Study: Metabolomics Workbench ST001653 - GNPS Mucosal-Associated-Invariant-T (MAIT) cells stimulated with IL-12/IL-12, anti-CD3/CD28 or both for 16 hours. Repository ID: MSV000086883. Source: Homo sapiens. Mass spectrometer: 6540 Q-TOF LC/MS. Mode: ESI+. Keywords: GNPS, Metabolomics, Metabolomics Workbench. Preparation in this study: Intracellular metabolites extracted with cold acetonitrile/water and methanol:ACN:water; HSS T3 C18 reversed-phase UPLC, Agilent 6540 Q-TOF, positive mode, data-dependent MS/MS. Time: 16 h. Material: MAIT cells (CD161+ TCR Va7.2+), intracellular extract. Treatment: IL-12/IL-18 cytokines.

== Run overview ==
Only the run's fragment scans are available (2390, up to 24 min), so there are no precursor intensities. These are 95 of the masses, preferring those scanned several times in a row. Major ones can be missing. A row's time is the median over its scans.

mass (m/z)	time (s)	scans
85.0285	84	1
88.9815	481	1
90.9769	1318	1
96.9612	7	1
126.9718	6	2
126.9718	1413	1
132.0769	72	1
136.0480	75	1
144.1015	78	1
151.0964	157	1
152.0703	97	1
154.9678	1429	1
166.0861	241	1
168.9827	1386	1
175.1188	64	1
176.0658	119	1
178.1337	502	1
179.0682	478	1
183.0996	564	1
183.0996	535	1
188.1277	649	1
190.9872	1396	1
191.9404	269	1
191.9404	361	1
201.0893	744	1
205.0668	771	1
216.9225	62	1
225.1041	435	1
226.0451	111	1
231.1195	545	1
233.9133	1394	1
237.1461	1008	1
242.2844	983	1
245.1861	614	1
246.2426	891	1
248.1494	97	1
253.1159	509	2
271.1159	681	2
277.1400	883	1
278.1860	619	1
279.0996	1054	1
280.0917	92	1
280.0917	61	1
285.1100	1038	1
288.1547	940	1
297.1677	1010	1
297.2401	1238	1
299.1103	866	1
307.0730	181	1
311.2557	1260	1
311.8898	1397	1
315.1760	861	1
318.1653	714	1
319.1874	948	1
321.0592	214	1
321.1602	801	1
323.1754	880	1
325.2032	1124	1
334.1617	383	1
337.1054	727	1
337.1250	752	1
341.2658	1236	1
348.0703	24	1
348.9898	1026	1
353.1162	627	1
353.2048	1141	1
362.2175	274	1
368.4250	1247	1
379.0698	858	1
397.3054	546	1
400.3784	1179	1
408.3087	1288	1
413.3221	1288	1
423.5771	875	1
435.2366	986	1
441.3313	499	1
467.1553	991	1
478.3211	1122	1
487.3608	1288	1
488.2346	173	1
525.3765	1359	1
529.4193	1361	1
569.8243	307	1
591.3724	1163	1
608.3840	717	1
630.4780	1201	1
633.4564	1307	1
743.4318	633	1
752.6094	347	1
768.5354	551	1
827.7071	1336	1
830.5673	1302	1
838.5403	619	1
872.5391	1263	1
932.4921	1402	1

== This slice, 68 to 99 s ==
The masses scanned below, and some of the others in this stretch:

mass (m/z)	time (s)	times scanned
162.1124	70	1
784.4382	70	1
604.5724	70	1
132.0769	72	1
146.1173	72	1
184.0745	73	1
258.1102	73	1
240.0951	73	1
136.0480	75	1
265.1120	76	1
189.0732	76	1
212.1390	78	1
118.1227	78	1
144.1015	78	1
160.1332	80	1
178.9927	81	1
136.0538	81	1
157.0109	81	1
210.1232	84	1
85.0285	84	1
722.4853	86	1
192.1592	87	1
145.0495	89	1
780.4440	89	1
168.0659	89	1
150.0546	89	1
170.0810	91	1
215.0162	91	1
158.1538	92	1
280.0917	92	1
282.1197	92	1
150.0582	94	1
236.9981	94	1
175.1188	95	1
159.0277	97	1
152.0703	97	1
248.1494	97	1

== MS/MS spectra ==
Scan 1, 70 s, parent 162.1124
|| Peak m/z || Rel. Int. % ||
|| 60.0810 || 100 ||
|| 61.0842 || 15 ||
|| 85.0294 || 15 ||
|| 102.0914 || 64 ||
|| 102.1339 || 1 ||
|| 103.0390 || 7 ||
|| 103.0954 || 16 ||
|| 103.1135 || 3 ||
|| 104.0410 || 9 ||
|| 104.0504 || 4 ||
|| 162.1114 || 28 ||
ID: Composition C7H16NO3+; not identified further. Estimated probability 1.00.
Peaks:
  m/z 60.0810 C3H10N+
  m/z 102.0914 C5H12NO+ (C2H4O2 lost)
  m/z 103.0390 C4H7O3+ (C3H9N lost)
  m/z 162.1114 precursor

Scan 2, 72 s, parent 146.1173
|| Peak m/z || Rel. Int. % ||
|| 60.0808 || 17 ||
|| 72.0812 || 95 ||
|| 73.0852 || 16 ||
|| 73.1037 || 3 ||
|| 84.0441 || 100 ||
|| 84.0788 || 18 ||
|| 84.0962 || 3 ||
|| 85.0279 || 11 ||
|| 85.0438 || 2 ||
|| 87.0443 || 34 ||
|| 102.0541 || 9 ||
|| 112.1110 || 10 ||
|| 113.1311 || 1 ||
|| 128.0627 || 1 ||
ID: Composition C7H16NO2+; not identified further. Estimated probability 0.99.
Peaks:
  m/z 60.0808 C3H10N+ (C4H6O2 lost)
  m/z 72.0812 C4H10N+ (C3H6O2 lost)
  m/z 84.0441 C4H6NO+
  m/z 87.0443 C4H7O2+ (C3H9N lost)
  m/z 102.0541 C4H8NO2+ (C3H8 lost)

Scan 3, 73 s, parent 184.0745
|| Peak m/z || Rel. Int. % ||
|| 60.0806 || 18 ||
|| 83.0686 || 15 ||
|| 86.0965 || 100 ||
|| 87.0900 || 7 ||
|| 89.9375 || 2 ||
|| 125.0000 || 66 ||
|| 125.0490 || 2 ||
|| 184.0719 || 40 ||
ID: Phosphocholine, C[N+](C)(C)CCOP(=O)([O-])O; C5H15NO4P, [M]+. No standard was run. Estimated probability 0.95.
Peaks:
  m/z 60.0806 C3H10N+ protonated trimethylamine
  m/z 86.0965 C5H12N+ (H3PO4 lost)
  m/z 125.0000 C2H6O4P+ (C3H9N lost)
  m/z 184.0719 precursor
Chance of each structure for C5H14NO4P [M]+:
  Phosphocholine, C[N+](C)(C)CCOP(=O)([O-])O: 0.95
  none of these: 0.05

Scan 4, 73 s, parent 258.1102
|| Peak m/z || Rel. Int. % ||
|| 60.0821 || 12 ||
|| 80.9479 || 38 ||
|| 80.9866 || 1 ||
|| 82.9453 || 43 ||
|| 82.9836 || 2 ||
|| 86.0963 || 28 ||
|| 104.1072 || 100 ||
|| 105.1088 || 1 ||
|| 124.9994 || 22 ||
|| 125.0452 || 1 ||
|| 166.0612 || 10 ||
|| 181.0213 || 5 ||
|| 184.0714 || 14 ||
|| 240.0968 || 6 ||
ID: Composition C8H21NO6P+; not identified further. Estimated probability 1.00. Likely class: Glycerophospholipids.
Peaks:
  m/z 86.0963 C5H12N+
  m/z 104.1072 C5H14NO+
  m/z 124.9994 C2H6O4P+

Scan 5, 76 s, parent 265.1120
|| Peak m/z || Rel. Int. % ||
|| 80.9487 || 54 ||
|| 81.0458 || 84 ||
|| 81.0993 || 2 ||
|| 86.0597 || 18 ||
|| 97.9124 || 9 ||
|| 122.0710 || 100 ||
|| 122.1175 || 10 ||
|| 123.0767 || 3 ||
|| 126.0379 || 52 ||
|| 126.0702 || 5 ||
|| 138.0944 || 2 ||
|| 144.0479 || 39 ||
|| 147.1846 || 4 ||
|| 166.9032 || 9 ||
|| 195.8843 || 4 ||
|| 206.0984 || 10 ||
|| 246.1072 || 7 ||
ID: Composition C12H17N4OS+; not identified further. Estimated probability 0.99. Likely class: Diazines.
Peaks:
  m/z 86.0597 C4H8NO+
  m/z 122.0710 C6H8N3+
  m/z 126.0379 C6H8NS+
  m/z 144.0479 C6H10NOS+

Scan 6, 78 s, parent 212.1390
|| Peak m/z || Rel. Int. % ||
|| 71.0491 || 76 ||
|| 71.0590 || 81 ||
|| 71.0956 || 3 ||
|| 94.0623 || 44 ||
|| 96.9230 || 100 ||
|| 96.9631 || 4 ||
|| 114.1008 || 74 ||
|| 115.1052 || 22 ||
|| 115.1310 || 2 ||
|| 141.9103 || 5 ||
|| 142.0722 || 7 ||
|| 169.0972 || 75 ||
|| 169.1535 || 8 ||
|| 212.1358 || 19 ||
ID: Composition C10H18N3O2+; not identified further. A better scan would help confirm this.

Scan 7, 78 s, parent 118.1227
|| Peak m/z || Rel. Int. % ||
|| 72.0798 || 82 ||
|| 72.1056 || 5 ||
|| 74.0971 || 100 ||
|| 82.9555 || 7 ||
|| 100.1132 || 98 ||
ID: N,N-Diethylethanolamine, CCN(CC)CCO; C6H15NO, [M+H]+. No standard was run. Estimated probability 0.94.
Peaks:
  m/z 72.0798 C4H10N+ (C2H6O lost)
  m/z 74.0971 C4H12N+ (C2H4O lost)
Chance of each structure for C6H15NO [M+H]+:
  N,N-Diethylethanolamine, CCN(CC)CCO: 0.94
  none of these: 0.06

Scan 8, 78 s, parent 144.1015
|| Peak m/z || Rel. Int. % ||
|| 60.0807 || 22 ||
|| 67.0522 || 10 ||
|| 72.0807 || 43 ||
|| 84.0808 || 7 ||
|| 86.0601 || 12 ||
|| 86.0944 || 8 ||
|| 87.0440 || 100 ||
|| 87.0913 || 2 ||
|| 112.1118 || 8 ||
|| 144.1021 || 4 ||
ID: Composition C7H14NO2+; not identified further. Estimated probability 0.99.
Peaks:
  m/z 60.0807 C3H10N+ (C4H4O2 lost)
  m/z 72.0807 C4H10N+ (C3H4O2 lost)
  m/z 84.0808 C5H10N+ (C2H4O2 lost)
  m/z 86.0601 C4H8NO+ (C3H6O lost)
  m/z 87.0440 C4H7O2+ (C3H7N lost)
  m/z 144.1021 precursor

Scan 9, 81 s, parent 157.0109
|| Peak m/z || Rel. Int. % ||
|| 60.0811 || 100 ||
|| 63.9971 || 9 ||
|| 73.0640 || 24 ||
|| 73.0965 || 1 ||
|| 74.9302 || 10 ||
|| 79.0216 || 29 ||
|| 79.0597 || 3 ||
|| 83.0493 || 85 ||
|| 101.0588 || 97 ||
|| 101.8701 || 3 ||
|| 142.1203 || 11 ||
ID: Not annotated.

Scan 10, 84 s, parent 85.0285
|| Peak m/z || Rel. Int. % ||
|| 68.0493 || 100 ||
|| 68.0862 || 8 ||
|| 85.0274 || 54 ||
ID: Composition C4H5O2+; not identified further. May be an in-source fragment. Much of the strong signal is not assigned to this ion.

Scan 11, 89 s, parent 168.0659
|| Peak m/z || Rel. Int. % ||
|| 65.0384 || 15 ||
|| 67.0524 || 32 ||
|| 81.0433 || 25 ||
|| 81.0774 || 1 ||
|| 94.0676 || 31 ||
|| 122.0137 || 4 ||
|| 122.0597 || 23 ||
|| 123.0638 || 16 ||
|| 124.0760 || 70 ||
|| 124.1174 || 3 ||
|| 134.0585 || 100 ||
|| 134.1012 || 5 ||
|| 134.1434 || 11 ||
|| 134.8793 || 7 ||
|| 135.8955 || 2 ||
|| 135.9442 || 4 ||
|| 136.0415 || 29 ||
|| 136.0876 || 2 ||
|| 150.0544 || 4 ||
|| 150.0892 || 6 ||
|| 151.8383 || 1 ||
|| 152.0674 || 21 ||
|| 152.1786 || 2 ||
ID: Likely formula C8H9NO3 ([M+H]+, ion C8H10NO3+).

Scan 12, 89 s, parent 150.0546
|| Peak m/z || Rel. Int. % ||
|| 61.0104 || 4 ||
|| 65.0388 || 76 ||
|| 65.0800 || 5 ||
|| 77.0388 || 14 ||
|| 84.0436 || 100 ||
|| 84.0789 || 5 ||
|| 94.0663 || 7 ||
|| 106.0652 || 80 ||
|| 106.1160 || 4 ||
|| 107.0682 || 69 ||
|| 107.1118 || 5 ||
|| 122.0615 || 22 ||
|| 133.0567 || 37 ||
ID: Composition C8H8NO2+; not identified further. Estimated probability 0.98.
Peaks:
  m/z 65.0388 C5H5+ (C3H3NO2 lost)
  m/z 77.0388 C6H5+ (C2H3NO2 lost)
  m/z 84.0436 C4H6NO+ (C4H2O lost)
  m/z 106.0652 C7H8N+ (CO2 lost)

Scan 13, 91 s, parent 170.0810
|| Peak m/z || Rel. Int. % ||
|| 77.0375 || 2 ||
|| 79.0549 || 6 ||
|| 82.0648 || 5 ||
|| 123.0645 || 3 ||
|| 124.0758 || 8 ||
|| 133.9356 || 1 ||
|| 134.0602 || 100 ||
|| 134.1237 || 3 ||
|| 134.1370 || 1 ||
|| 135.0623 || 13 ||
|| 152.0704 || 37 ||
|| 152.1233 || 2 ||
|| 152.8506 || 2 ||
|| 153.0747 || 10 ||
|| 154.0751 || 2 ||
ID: [M+H]+, C8H11NO3, c1(CO)c(CO)cnc(C)c1O, pyridoxine [level 2]. (Organoheterocyclic compounds / Pyridines and derivatives).
Peaks:
  m/z 79.0549 C6H7+ (C2H5NO3 lost)
  m/z 124.0758 C7H10NO+ (CH2O2 lost)
  m/z 134.0602 C8H8NO+ (2 H2O lost)
  m/z 152.0704 C8H10NO2+ (H2O lost)

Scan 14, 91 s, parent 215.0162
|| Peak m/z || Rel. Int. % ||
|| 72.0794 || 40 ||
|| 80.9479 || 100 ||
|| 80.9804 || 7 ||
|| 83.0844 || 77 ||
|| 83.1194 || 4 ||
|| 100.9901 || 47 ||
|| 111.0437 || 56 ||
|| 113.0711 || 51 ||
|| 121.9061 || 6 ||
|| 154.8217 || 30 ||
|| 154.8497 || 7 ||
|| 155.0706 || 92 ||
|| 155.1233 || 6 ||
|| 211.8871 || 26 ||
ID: Unassigned.

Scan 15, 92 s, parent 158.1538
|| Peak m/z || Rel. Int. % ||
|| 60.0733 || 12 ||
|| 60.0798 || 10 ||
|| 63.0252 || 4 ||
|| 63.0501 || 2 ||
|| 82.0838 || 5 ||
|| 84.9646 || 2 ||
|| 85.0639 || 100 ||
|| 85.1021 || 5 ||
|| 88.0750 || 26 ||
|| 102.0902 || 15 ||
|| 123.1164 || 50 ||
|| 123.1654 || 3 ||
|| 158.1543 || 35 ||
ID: Likely formula C9H19NO ([M+H]+, ion C9H20NO+). Estimated probability 0.95.
Peaks:
  m/z 60.0798 C3H10N+ (C6H10O lost)
  m/z 85.0639 C5H9O+ (C4H11N lost)
  m/z 88.0750 C4H10NO+ (C5H10 lost)
  m/z 123.1164 C9H15+ (H2O + NH3 lost)
  m/z 158.1543 precursor
Chance of each structure for C9H19NO [M+H]+:
  2,2,6,6-Tetramethyl-4-piperidinol, CC1(C)CC(O)CC(C)(C)N1: 0.13
  2-tert-butyloxan-3-amine, CC(C)(C)C1OCCCC1N: 0.04
  3-methyl-N-(2-methylpropyl)butanamide, CC(C)CNC(=O)CC(C)C: 0.03
  none of these: 0.80

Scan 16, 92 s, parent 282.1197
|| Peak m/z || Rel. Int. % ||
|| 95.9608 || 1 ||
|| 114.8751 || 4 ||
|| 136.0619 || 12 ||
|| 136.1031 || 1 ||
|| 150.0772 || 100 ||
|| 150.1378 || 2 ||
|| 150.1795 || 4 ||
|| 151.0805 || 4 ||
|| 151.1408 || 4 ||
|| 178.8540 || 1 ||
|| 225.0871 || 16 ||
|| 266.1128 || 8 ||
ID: Composition C11H16N5O4+; not identified further. Estimated probability 1.00. Likely class: Purine nucleosides.
Peaks:
  m/z 136.0619 C5H6N5+
  m/z 150.0772 C6H8N5+
  m/z 225.0871 C10H13N2O4+ (CH3N3 lost)

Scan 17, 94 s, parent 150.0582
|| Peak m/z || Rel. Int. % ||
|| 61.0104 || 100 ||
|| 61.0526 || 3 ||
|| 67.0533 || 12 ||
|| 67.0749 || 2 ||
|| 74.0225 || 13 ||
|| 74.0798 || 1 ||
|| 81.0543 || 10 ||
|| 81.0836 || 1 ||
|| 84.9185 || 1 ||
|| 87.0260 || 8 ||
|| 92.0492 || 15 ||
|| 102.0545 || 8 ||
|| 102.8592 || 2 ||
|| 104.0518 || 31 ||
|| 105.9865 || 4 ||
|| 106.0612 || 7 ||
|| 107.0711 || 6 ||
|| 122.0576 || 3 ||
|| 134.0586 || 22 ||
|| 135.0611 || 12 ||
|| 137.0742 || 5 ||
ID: Likely formula C5H11NO2S ([M+H]+, ion C5H12NO2S+). Estimated probability 0.91. Likely class: Carboxylic acids and derivatives.
Peaks:
  m/z 61.0104 C2H5S+ (C3H7NO2 lost)
  m/z 67.0533 C5H7+
  m/z 87.0260 C4H7S+ (CH5NO2 lost)
  m/z 102.0545 C4H8NO2+ (CH4S lost)
  m/z 104.0518 C4H10NS+ (CH2O2 lost)
Chance of each structure for C5H11NO2S [M+H]+:
  Methionine, CSCCC(N)C(=O)O: 0.27
  2-(2-sulfanylethylamino)propanoic acid, CC(NCCS)C(=O)O: 0.05
  none of these: 0.68

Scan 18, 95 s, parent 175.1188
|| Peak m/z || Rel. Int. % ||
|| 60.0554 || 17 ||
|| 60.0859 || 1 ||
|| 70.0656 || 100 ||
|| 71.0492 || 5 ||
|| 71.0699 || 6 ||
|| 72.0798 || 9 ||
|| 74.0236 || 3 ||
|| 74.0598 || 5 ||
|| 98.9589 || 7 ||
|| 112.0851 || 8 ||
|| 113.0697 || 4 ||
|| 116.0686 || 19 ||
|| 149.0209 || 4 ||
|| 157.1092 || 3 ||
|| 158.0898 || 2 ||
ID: Level 2: Arginine | C6H14N4O2 | [M+H]+ | N=C(N)NCCCC(N)C(=O)O Isomers are not excluded.
Peaks:
  m/z 70.0656 C4H8N+
  m/z 71.0492 C4H7O+
  m/z 72.0798 C4H10N+

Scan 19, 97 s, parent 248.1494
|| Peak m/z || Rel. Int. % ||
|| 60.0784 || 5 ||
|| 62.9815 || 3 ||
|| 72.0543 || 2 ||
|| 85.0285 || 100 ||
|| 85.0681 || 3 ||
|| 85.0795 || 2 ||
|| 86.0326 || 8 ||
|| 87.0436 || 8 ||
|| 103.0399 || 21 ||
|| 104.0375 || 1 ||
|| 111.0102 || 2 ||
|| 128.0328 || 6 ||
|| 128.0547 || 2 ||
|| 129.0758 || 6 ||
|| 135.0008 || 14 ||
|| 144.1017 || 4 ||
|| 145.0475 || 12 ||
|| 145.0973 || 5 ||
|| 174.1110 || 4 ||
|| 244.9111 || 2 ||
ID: Level 3: CAR 4:0;O | C11H21NO5 | [M+H]+.
Peaks:
  m/z 85.0285 C4H5O2+
  m/z 87.0436 C4H7O2+
  m/z 103.0399 C4H7O3+

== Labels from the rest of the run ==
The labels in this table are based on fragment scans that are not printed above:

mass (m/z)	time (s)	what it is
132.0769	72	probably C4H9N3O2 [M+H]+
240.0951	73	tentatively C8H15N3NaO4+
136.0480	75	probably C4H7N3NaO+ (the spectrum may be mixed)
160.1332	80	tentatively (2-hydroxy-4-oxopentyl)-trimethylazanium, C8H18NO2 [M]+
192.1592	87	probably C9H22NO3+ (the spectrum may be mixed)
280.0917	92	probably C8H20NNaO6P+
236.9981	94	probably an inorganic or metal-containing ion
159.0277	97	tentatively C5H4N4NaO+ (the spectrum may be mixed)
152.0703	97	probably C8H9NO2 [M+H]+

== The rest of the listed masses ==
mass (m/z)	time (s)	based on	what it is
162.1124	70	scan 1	C7H16NO3+
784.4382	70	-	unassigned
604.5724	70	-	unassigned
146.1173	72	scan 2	C7H16NO2+
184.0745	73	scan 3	Phosphocholine, C5H15NO4P [M]+
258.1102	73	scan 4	C8H21NO6P+
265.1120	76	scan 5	C12H17N4OS+
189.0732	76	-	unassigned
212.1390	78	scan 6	probably C10H18N3O2+
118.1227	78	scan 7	N,N-Diethylethanolamine, C6H15NO [M+H]+, usually a lab contaminant
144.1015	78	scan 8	C7H14NO2+
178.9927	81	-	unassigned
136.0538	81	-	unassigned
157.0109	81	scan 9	unassigned
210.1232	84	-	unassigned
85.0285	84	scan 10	probably C4H5O2+ (the spectrum may be mixed)
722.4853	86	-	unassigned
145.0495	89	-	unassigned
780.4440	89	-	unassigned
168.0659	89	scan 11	probably C8H9NO3 [M+H]+
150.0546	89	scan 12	C8H8NO2+
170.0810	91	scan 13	putatively pyridoxine, C8H11NO3 [M+H]+
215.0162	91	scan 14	unassigned
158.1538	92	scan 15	probably C9H19NO [M+H]+
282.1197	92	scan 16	C11H16N5O4+
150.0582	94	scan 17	probably C5H11NO2S [M+H]+
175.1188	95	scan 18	putatively Arginine, C6H14N4O2 [M+H]+
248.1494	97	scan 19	CAR 4:0;O, C11H21NO5 [M+H]+